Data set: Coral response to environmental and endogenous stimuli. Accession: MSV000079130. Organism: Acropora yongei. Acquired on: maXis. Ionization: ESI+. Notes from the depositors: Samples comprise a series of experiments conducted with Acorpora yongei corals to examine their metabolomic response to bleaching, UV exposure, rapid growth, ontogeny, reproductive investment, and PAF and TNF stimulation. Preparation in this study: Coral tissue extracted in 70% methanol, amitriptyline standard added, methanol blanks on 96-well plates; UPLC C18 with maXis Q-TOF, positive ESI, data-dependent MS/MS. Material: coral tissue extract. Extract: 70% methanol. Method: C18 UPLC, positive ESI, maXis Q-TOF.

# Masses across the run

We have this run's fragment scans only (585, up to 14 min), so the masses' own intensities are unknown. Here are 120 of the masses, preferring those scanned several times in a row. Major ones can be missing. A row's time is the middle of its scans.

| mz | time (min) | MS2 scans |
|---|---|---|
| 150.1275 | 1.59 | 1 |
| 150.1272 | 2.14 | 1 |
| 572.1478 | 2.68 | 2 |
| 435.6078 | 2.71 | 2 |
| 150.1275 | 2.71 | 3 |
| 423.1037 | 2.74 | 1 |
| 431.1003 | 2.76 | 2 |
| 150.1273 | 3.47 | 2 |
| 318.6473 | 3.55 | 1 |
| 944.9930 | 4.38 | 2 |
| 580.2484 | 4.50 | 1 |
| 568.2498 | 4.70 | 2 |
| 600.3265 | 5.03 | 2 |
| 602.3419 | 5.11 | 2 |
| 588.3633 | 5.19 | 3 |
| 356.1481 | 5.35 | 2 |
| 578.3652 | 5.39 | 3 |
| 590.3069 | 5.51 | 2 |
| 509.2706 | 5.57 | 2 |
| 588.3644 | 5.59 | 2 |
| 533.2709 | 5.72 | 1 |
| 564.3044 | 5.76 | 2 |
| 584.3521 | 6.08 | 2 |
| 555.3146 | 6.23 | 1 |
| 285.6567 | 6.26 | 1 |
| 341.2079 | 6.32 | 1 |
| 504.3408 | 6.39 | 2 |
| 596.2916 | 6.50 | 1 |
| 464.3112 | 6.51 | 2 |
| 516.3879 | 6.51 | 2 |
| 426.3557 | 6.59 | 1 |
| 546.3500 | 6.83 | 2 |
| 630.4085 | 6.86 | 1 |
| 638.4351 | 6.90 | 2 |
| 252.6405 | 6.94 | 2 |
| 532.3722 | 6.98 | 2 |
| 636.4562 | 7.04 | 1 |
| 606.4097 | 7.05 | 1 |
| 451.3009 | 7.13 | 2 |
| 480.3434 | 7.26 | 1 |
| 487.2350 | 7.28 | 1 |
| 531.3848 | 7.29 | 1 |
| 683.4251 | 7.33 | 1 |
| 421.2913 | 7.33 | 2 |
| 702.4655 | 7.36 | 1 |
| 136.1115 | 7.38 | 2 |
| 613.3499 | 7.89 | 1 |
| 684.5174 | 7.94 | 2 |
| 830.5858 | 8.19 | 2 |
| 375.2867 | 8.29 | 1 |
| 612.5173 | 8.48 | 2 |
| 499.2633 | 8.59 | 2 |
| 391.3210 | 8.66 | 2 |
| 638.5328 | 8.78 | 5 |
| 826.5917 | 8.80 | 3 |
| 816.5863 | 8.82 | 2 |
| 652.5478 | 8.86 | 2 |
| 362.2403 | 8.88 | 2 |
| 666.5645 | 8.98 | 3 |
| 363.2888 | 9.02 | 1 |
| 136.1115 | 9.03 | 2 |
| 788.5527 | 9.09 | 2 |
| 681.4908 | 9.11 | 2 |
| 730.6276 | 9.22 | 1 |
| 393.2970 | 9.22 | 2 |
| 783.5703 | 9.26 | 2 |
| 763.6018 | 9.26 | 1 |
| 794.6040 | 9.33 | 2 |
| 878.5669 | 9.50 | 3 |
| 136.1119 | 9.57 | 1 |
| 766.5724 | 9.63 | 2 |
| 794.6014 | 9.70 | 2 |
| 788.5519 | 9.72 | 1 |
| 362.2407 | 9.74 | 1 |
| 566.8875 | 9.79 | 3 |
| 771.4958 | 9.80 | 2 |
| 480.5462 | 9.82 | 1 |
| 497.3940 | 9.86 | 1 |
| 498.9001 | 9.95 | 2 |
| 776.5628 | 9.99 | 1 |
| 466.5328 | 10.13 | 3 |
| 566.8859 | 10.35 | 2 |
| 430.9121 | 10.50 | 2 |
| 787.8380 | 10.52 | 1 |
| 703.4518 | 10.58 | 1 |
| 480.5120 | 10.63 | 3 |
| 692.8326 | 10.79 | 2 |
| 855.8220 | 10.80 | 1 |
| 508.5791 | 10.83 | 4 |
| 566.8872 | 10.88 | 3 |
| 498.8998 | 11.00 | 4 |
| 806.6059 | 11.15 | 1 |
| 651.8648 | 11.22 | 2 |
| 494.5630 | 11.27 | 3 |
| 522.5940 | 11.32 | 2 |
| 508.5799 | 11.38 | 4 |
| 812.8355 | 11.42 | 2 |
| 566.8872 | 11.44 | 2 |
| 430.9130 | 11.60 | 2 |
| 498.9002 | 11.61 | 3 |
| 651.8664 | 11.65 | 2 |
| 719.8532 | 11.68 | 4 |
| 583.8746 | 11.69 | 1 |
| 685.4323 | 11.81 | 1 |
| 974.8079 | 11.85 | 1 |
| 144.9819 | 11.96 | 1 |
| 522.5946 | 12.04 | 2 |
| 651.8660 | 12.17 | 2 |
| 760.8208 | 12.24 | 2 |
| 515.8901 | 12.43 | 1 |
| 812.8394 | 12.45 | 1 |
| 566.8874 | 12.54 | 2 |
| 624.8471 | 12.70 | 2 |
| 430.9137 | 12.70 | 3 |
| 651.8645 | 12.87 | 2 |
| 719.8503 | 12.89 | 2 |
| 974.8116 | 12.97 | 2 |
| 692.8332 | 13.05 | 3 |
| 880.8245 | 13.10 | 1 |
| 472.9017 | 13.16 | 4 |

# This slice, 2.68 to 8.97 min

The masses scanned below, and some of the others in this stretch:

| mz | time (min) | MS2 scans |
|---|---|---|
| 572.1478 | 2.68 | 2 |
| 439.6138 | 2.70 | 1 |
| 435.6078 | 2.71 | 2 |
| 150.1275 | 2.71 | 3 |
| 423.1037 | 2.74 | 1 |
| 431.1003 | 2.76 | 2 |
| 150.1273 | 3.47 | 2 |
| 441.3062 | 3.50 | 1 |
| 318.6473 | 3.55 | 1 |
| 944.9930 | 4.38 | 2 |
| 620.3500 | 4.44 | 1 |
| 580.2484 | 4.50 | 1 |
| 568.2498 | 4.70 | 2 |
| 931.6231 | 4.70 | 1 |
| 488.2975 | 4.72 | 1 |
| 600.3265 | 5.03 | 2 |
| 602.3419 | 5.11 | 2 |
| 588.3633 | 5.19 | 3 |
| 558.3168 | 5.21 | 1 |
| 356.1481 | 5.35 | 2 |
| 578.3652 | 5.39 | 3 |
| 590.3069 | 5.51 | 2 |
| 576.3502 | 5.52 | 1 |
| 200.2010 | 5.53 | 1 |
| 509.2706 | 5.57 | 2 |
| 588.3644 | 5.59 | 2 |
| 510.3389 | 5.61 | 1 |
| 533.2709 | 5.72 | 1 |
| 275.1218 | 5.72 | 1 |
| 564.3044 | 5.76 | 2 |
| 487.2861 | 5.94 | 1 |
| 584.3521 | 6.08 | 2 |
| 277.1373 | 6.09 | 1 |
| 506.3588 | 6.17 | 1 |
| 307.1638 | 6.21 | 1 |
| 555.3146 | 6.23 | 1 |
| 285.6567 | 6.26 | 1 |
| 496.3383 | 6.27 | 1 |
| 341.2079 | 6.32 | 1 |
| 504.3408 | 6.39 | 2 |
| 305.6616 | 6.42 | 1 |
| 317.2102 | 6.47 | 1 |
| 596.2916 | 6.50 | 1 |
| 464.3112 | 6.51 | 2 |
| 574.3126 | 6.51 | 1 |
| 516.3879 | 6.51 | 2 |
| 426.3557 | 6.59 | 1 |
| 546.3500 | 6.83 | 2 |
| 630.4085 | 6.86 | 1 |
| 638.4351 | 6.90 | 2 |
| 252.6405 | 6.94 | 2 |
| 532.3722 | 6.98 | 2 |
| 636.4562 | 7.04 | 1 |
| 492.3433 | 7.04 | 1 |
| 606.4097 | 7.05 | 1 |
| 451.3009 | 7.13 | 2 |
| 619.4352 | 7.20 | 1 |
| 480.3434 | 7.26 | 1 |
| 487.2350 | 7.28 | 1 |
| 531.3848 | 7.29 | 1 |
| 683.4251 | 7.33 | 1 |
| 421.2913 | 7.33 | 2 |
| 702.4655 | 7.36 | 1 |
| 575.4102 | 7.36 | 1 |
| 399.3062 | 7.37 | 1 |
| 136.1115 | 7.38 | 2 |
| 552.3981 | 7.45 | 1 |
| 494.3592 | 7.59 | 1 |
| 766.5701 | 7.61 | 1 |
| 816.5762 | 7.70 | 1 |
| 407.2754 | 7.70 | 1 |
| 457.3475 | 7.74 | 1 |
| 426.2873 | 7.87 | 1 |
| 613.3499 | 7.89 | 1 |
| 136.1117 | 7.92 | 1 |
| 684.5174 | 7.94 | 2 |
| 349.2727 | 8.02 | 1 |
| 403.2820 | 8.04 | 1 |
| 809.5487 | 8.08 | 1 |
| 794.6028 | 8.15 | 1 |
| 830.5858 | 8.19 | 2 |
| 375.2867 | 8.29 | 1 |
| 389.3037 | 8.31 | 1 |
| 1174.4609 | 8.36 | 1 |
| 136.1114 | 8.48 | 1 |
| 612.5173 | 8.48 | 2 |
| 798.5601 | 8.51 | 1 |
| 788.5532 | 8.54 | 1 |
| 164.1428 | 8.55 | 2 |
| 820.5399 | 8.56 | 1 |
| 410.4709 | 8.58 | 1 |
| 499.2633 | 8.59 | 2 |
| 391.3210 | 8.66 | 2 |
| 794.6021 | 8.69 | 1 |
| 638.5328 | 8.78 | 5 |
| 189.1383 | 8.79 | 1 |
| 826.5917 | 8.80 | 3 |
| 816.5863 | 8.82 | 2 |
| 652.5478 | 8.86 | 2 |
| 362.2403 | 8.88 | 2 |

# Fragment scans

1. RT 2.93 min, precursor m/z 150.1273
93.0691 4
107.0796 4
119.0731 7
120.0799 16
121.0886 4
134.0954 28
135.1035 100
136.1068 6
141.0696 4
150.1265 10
Ion formula C10H16N+; adduct and structure open. Confidence 1.00. Class: Pyridines and derivatives.
Assigned peaks: 120.0799 C8H10N+ (loss of C2H6) | 134.0954 C9H12N+ (loss of CH4) | 150.1265 C10H16N+ (precursor)

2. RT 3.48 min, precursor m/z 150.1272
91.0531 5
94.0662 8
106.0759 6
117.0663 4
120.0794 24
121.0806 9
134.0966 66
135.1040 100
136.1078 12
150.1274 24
Ion formula C10H16N+; adduct and structure open. Confidence 1.00.
Assigned peaks: 91.0531 C7H7+ (loss of C3H9N) | 94.0662 C6H8N+ (loss of C4H8) | 120.0794 C8H10N+ (loss of C2H6) | 134.0966 C9H12N+ (loss of CH4) | 150.1274 C10H16N+ (precursor)

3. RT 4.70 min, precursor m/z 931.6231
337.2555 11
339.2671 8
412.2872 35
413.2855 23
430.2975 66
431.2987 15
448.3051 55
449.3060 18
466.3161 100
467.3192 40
Ion formula C52H87N2O12+; adduct and structure open. Confidence 1.00. Class: Steroids and steroid derivatives.
Assigned peaks: 430.2975 C26H40NO4+ | 448.3051 C26H42NO5+ | 466.3161 C26H44NO6+

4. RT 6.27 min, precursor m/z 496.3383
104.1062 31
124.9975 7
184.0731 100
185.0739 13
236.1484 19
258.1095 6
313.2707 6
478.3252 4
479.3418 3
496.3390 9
Ion formula C24H51NO7P+; adduct and structure open. Confidence 0.99. Class: Glycerophospholipids.
Assigned peaks: 104.1062 C5H14NO+ | 184.0731 C5H15NO4P+ | 313.2707 C19H37O3+ (loss of C5H14NO4P) | 496.3390 C24H51NO7P+ (precursor)

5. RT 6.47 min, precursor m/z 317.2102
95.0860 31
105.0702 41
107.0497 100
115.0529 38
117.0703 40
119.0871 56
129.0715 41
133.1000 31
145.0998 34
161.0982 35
Ion formula C20H29O3+; adduct and structure open. Confidence 0.96.
Assigned peaks: 95.0860 C7H11+ | 105.0702 C8H9+ | 107.0497 C7H7O+ | 115.0529 C9H7+ | 117.0703 C9H9+ | 119.0871 C9H11+ (loss of C11H18O3) | 129.0715 C10H9+ (loss of C10H20O3) | 133.1000 C10H13+ (loss of C10H16O3) | 145.0998 C11H13+ (loss of C9H16O3)

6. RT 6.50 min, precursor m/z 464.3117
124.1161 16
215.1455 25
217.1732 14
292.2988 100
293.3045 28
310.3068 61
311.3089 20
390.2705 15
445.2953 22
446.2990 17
Tentative composition C23H47NO6P+. Confidence 0.83.
Assigned peaks: 215.1455 C15H19O+ | 292.2988 C20H38N+ (loss of C3H9O6P) | 310.3068 C20H40NO+ (loss of C3H7O5P) | 446.2990 C23H45NO5P+ (loss of H2O)

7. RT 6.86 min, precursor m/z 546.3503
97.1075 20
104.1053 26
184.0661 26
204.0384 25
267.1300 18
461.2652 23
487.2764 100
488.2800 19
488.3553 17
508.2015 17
Ion formula C26H54NNaO7P+; adduct and structure open. A better scan would help confirm this.

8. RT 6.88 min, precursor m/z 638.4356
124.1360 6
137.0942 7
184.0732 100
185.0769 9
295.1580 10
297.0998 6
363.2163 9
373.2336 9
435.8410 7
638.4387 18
A weak lead: PS O-26:0, C32H64NO9P, [M+H]+. A better scan would help confirm this. Confidence 0.50.
Assigned peaks: 137.0942 C9H13O+ | 184.0732 C5H15NO4P+ | 373.2336 C16H38O7P+ | 638.4387 C32H65NO9P+ (precursor)

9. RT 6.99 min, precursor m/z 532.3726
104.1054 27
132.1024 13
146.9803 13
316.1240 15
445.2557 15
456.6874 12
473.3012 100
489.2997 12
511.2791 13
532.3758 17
A weak lead: LPC O-18:0, C26H56NO6P, [M+Na]+. A better scan would help confirm this. Confidence 0.54.
Assigned peaks: 104.1054 C5H14NO+ | 132.1024 C6H14NO2+ | 146.9803 C2H5NaO4P+ | 473.3012 C23H47NaO6P+ (loss of C3H9N) | 532.3758 C26H56NNaO6P+ (precursor)

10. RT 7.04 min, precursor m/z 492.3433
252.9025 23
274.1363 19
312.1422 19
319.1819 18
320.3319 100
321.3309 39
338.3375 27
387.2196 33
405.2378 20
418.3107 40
Tentative composition C25H51NO6P+. A better scan would help confirm this.

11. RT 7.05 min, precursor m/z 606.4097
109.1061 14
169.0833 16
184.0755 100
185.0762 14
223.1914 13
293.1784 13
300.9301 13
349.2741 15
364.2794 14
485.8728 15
Tentative composition C31H61NO8P+. A better scan would help confirm this.

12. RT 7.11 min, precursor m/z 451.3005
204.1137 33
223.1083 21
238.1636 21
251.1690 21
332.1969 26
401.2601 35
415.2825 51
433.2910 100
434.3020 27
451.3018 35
Tentative composition C24H44NaO6+. A better scan would help confirm this. Confidence 0.58.
Assigned peaks: 433.2910 C24H42NaO5+ (loss of H2O) | 451.3018 C24H44NaO6+ (precursor)

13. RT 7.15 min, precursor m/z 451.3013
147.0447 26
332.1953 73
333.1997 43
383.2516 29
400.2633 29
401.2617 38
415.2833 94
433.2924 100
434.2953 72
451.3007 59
C24H44NaO6+; most likely C24H44O6 as [M+Na]+. No structure assigned. A better scan would help confirm this. Confidence 0.72.
Assigned peaks: 147.0447 C9H7O2+ | 333.1997 C18H30NaO4+ (loss of C6H14O2) | 433.2924 C24H42NaO5+ (loss of H2O) | 451.3007 C24H44NaO6+ (precursor)

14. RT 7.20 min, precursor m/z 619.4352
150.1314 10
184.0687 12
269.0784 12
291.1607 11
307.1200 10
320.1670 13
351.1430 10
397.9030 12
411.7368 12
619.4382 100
Tentative composition C33H64O8P+. This ion alone may not settle the call.

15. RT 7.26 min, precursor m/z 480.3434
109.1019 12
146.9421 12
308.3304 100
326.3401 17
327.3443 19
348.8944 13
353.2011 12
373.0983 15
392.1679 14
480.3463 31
Tentative composition C24H51NO6P+. A better scan would help confirm this.

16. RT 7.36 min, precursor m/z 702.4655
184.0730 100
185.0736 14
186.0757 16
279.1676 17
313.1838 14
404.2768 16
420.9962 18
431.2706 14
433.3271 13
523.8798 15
Tentative composition C37H69NO9P+. A better scan would help confirm this.

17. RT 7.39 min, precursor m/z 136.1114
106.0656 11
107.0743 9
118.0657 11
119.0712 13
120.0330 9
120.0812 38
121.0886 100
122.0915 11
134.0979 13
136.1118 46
Tentative composition C9H14N+. A better scan would help confirm this. Confidence 0.86.
Assigned peaks: 106.0656 C7H8N+ (loss of C2H6) | 120.0812 C8H10N+ (loss of CH4) | 136.1118 C9H14N+ (precursor)

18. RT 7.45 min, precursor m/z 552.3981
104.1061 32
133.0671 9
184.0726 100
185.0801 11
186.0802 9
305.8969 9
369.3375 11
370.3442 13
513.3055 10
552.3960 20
A weak lead: LPC 20:0, C28H58NO7P, [M+H]+. Confidence 0.58.
Assigned peaks: 104.1061 C5H14NO+ | 184.0726 C5H15NO4P+ | 185.0801 C9H13O4+ | 369.3375 C23H45O3+ (loss of C5H14NO4P) | 552.3960 C28H59NO7P+ (precursor)

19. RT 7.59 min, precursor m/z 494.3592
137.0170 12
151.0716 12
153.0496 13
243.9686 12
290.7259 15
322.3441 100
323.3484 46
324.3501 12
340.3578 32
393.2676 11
Tentative composition C25H53NO6P+.

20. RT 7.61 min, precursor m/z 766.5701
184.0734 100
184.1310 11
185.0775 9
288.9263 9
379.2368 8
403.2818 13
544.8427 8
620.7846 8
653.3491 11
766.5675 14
Tentative composition C44H81NO7P+. Confidence 0.83. Class: Glycerophospholipids.
Assigned peaks: 184.0734 C5H15NO4P+ | 184.1310 C10H18NO2+ | 379.2368 C22H36O3P+ | 403.2818 C25H39O4+ | 766.5675 C44H81NO7P+ (precursor)

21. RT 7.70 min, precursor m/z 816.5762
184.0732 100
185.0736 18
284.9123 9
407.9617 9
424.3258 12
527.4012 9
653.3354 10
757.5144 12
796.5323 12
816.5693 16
Tentative composition C44H83NO10P+. Confidence 0.59.
Assigned peaks: 184.0732 C5H15NO4P+ | 527.4012 C27H60O7P+ | 816.5693 C44H83NO10P+ (precursor)

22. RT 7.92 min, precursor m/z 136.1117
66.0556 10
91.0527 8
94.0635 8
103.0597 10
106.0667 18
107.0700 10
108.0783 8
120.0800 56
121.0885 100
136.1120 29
Ion formula C9H14N+; adduct and structure open. Confidence 1.00.
Assigned peaks: 91.0527 C7H7+ (loss of C2H7N) | 94.0635 C6H8N+ (loss of C3H6) | 106.0667 C7H8N+ (loss of C2H6) | 120.0800 C8H10N+ (loss of CH4) | 136.1120 C9H14N+ (precursor)

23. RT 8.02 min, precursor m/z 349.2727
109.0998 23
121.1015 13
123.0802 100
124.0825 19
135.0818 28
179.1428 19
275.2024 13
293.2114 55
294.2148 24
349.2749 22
C22H37O3+; most likely C22H36O3 as [M+H]+. No structure assigned. Confidence 0.76.
Chance of each structure for C22H36O3 [M+H]+: CCCC=Cc1oc(CCCCCCCCCCC(=O)O)c(C)c1C (41%) | none of these (59%)
Assigned peaks: 109.0998 C8H13+ | 121.1015 C9H13+ | 123.0802 C8H11O+ | 135.0818 C9H11O+ | 179.1428 C12H19O+ (loss of C10H18O2) | 275.2024 C18H27O2+ (loss of C4H10O) | 293.2114 C18H29O3+ (loss of C4H8) | 349.2749 C22H37O3+ (precursor)

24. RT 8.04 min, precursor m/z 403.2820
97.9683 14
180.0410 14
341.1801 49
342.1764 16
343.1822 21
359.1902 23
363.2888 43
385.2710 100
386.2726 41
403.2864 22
Tentative composition C23H40NaO4+. A better scan would help confirm this. Much of the strong signal is not assigned to this ion.

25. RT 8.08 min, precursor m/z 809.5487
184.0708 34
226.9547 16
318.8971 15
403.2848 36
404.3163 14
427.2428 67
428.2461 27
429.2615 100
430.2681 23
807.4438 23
A weak lead: PC 36:7;O, C44H74NO9P, [M+NH4]+. Confidence 0.58.
Assigned peaks: 404.3163 C25H42NO3+

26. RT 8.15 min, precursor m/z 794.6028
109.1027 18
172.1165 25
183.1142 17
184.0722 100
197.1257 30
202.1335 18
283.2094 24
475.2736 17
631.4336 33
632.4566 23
A weak lead: PC O-38:5, C46H84NO7P, [M+H]+. Confidence 0.58.
Assigned peaks: 109.1027 C8H13+ | 183.1142 C7H20O3P+ | 184.0722 C5H15NO4P+

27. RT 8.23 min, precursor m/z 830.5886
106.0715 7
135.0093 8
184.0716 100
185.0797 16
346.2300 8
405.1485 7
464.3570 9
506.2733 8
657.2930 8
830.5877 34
Tentative composition C45H85NO10P+.
Assigned peaks: 184.0716 C5H15NO4P+ | 185.0797 C9H13O4+ | 464.3570 C24H50NO7+ | 830.5877 C45H85NO10P+ (precursor)

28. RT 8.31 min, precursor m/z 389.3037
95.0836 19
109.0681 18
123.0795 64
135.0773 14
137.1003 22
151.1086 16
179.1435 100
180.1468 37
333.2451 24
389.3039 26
Ion formula C25H41O3+; adduct and structure open. A better scan would help confirm this. Confidence 0.90.
Assigned peaks: 95.0836 C7H11+ | 123.0795 C8H11O+ | 179.1435 C12H19O+ | 333.2451 C21H33O3+ (loss of C4H8) | 389.3039 C25H41O3+ (precursor)

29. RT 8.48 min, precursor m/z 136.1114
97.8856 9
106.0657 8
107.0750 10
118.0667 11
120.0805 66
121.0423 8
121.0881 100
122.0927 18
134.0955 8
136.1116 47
Ion formula C9H14N+; adduct and structure open. Confidence 0.92.
Assigned peaks: 106.0657 C7H8N+ (loss of C2H6) | 120.0805 C8H10N+ (loss of CH4) | 136.1116 C9H14N+ (precursor)

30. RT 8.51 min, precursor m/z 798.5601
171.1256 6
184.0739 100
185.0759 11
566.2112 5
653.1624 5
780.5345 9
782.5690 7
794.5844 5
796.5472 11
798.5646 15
C44H81NO9P+; most likely C44H80NO9P as [M+H]+. No structure assigned. Confidence 0.75. Class: Glycerophospholipids.

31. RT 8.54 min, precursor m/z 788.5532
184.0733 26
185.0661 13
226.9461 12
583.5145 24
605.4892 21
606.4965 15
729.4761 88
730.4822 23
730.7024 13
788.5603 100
A weak lead: PC O-36:5, C44H80NO7P, [M+Na]+. This ion alone may not settle the call. Confidence 0.59.
Assigned peaks: 729.4761 C41H71NaO7P+ (loss of C3H9N) | 788.5603 C44H80NNaO7P+ (precursor)

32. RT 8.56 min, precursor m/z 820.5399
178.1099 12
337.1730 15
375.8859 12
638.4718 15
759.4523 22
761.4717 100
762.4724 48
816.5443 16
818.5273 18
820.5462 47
Elutes with scan 30, and together they fit one molecule, C44H80NO9P, as [M+H]+ there and [M+Na]+ here. A weak lead: PC 36:4;O, C44H80NO9P, [M+Na]+. Confidence 0.51.
Assigned peaks: 761.4717 C41H71NaO9P+ (loss of C3H9N) | 820.5462 C44H80NNaO9P+ (precursor)

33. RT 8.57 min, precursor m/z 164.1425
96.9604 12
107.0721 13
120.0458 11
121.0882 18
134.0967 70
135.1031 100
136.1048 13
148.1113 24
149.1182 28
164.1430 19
C11H18N+; most likely C11H17N as [M+H]+. No structure assigned. Confidence 0.98. Class: Pyridines and derivatives.
Assigned peaks: 134.0967 C9H12N+ (loss of C2H6) | 148.1113 C10H14N+ (loss of CH4) | 164.1430 C11H18N+ (precursor)

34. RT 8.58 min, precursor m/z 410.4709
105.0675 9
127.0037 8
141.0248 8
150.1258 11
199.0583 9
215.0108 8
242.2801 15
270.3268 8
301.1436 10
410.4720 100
Tentative composition C28H60N+. A better scan would help confirm this.

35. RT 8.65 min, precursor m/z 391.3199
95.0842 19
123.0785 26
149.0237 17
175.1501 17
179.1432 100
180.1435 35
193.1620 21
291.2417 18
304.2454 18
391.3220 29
Tentative composition C25H43O3+. Confidence 0.51.
Chance of each structure for C25H42O3 [M+H]+: CC(C)C(O)COC1CCC2C3CC=C4CC(C)(O)CCC4(C)C3CCC12C (7%) | CCOC(C)OC1CCC2(C)C(=CCC3C2CCC2(C)C(C(C)O)CCC32)C1 (6%) | none of these (87%)
Assigned peaks: 95.0842 C7H11+ | 123.0785 C8H11O+ | 175.1501 C13H19+ | 179.1432 C12H19O+ | 391.3220 C25H43O3+ (precursor)

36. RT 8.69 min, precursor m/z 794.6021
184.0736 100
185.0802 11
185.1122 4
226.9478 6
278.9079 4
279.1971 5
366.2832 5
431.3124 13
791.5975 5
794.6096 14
A weak lead: PC O-38:5, C46H84NO7P, [M+H]+. Confidence 0.58.
Assigned peaks: 185.0802 C9H13O4+ | 279.1971 C17H27O3+ | 431.3124 C27H43O4+ | 794.6096 C46H85NO7P+ (precursor)

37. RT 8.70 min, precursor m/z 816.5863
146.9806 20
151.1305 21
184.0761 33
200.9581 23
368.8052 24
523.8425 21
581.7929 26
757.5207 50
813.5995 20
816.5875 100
Tentative composition C46H84NNaO7P+. This ion alone may not settle the call. Much of the strong signal is not assigned to this ion.

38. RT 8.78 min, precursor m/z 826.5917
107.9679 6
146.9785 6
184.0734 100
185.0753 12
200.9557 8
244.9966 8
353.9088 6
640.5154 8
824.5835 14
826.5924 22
Tentative composition C46H85NO9P+. Confidence 0.65.

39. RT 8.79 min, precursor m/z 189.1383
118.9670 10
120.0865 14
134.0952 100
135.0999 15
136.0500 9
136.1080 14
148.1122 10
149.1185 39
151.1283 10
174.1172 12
Tentative composition C12H17N2+. A better scan would help confirm this. Confidence 0.58.
Assigned peaks: 134.0952 C9H12N+ (loss of C3H5N) | 148.1122 C10H14N+ (loss of C2H3N)

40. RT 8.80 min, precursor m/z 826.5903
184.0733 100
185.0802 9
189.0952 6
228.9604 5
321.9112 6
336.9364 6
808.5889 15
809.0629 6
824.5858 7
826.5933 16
Tentative composition C46H85NO9P+. Confidence 0.58.
Assigned peaks: 184.0733 C5H15NO4P+ | 185.0802 C9H13O4+ | 808.5889 C46H83NO8P+ (loss of H2O) | 826.5933 C46H85NO9P+ (precursor)

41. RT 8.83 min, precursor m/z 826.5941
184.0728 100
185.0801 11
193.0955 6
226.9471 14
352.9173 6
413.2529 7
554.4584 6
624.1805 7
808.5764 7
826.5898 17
Likely the lipid PC 38:4;O (C46H84NO9P, [M+H]+). Confidence 0.75.
Assigned peaks: 184.0728 C5H15NO4P+ | 185.0801 C9H13O4+ | 808.5764 C46H83NO8P+ (loss of H2O) | 826.5898 C46H85NO9P+ (precursor)

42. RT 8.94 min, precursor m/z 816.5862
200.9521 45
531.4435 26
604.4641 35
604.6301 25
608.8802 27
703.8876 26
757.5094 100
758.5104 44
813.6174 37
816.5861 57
Tentative composition C46H84NNaO7P+. This ion alone may not settle the call.

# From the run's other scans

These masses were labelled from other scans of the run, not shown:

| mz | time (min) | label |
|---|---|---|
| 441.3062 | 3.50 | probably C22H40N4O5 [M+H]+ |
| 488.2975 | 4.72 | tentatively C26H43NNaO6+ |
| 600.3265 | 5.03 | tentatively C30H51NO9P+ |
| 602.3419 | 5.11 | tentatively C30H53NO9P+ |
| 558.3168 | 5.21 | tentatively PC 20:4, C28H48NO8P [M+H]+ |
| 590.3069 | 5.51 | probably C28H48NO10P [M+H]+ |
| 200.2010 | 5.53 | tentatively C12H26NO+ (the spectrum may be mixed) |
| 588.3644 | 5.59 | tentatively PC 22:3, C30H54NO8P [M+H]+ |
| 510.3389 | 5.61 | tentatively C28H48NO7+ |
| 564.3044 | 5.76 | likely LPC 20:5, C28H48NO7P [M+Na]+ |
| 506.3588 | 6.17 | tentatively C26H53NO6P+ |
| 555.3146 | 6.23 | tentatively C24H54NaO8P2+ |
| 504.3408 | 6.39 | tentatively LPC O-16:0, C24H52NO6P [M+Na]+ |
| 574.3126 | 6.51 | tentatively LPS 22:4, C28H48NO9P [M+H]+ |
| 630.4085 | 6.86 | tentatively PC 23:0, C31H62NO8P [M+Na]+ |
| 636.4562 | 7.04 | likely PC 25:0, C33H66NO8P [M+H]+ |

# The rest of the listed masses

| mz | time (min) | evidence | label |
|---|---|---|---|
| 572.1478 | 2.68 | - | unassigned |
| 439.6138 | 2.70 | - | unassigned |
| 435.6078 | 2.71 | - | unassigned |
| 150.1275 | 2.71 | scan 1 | C10H16N+ |
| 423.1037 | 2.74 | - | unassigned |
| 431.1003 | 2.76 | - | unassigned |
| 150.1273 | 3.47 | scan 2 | C10H16N+ |
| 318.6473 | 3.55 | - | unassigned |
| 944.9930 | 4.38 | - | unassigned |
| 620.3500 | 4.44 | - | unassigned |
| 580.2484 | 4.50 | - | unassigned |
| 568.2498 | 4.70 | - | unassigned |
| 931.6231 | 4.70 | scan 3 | C52H87N2O12+ |
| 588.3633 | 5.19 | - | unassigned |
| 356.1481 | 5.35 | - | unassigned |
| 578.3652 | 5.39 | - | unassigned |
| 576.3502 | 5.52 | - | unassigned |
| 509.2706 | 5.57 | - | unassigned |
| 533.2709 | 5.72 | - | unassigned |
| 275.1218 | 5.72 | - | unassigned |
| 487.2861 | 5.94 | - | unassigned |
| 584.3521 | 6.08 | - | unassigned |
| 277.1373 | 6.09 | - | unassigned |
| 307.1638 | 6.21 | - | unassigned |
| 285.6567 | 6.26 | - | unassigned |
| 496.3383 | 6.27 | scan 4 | C24H51NO7P+ |
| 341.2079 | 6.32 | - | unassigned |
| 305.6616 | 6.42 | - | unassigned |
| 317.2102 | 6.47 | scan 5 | C20H29O3+ |
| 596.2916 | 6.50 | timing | probably [M+Na]+ of the molecule that gives 574.3126 (tentatively LPS 22:4) |
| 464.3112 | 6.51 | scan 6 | tentatively C23H47NO6P+ |
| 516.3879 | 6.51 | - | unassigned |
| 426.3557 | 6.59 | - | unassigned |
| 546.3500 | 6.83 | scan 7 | probably C26H54NNaO7P+ |
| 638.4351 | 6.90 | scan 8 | tentatively PS O-26:0, C32H64NO9P [M+H]+ |
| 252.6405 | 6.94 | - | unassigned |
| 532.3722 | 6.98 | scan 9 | tentatively LPC O-18:0, C26H56NO6P [M+Na]+ |
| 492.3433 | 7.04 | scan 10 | tentatively C25H51NO6P+ |
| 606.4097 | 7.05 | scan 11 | tentatively C31H61NO8P+ |
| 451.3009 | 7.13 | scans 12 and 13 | probably C24H44O6 [M+Na]+ |
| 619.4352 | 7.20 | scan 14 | tentatively C33H64O8P+ |
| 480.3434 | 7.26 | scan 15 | tentatively C24H51NO6P+ |
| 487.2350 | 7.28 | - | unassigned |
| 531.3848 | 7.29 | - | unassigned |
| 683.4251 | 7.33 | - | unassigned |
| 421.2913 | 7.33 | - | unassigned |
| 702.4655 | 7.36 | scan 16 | tentatively C37H69NO9P+ |
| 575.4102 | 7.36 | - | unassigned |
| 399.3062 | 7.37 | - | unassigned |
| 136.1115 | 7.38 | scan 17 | tentatively C9H14N+ |
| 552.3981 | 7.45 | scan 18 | tentatively LPC 20:0, C28H58NO7P [M+H]+ |
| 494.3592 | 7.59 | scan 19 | tentatively C25H53NO6P+ |
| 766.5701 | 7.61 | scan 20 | tentatively C44H81NO7P+ |
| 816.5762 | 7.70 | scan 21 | tentatively C44H83NO10P+ |
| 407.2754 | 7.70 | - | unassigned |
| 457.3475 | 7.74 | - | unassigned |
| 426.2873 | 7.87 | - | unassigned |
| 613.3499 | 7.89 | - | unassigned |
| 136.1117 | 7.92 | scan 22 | C9H14N+ |
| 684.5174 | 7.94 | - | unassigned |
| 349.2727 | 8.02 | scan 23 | probably C22H36O3 [M+H]+ |
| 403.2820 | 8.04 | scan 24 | tentatively C23H40NaO4+ (the spectrum may be mixed) |
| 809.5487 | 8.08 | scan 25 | tentatively PC 36:7;O, C44H74NO9P [M+NH4]+ |
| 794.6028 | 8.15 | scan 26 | tentatively PC O-38:5, C46H84NO7P [M+H]+ |
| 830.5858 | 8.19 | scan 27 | tentatively C45H85NO10P+ |
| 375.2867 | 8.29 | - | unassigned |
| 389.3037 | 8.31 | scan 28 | probably C25H41O3+ |
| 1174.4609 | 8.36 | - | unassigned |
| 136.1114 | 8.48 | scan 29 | C9H14N+ |
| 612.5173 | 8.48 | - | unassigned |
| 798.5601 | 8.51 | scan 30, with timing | probably [M+H]+ of the molecule that gives 820.5399 (tentatively PC 36:4;O) |
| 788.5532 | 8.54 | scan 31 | tentatively PC O-36:5, C44H80NO7P [M+Na]+ |
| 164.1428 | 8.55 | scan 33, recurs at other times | probably C11H17N [M+H]+ (perhaps background, or a peak's tail) |
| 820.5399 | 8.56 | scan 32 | tentatively PC 36:4;O, C44H80NO9P [M+Na]+ |
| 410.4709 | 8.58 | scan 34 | tentatively C28H60N+ |
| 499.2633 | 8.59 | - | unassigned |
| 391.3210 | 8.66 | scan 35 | tentatively C25H43O3+ |
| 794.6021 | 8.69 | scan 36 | tentatively PC O-38:5, C46H84NO7P [M+H]+ |
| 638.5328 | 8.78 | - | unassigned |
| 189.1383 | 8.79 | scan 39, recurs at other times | tentatively C12H17N2+ (perhaps background, or a peak's tail) |
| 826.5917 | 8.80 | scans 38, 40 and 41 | likely PC 38:4;O, C46H84NO9P [M+H]+ |
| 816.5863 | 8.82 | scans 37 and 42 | tentatively C46H84NNaO7P+ (the spectrum may be mixed) |
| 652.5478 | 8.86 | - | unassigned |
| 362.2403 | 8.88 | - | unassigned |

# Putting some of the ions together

- At 6.51 min, 2 masses probably come from one molecule, tentatively LPS 22:4 (C28H48NO9P): 574.3126 [M+H]+ and 596.2916 [M+Na]+.
- At 8.56 min, 2 masses probably come from one molecule, tentatively PC 36:4;O (C44H80NO9P): 820.5399 [M+Na]+ and 798.5601 [M+H]+.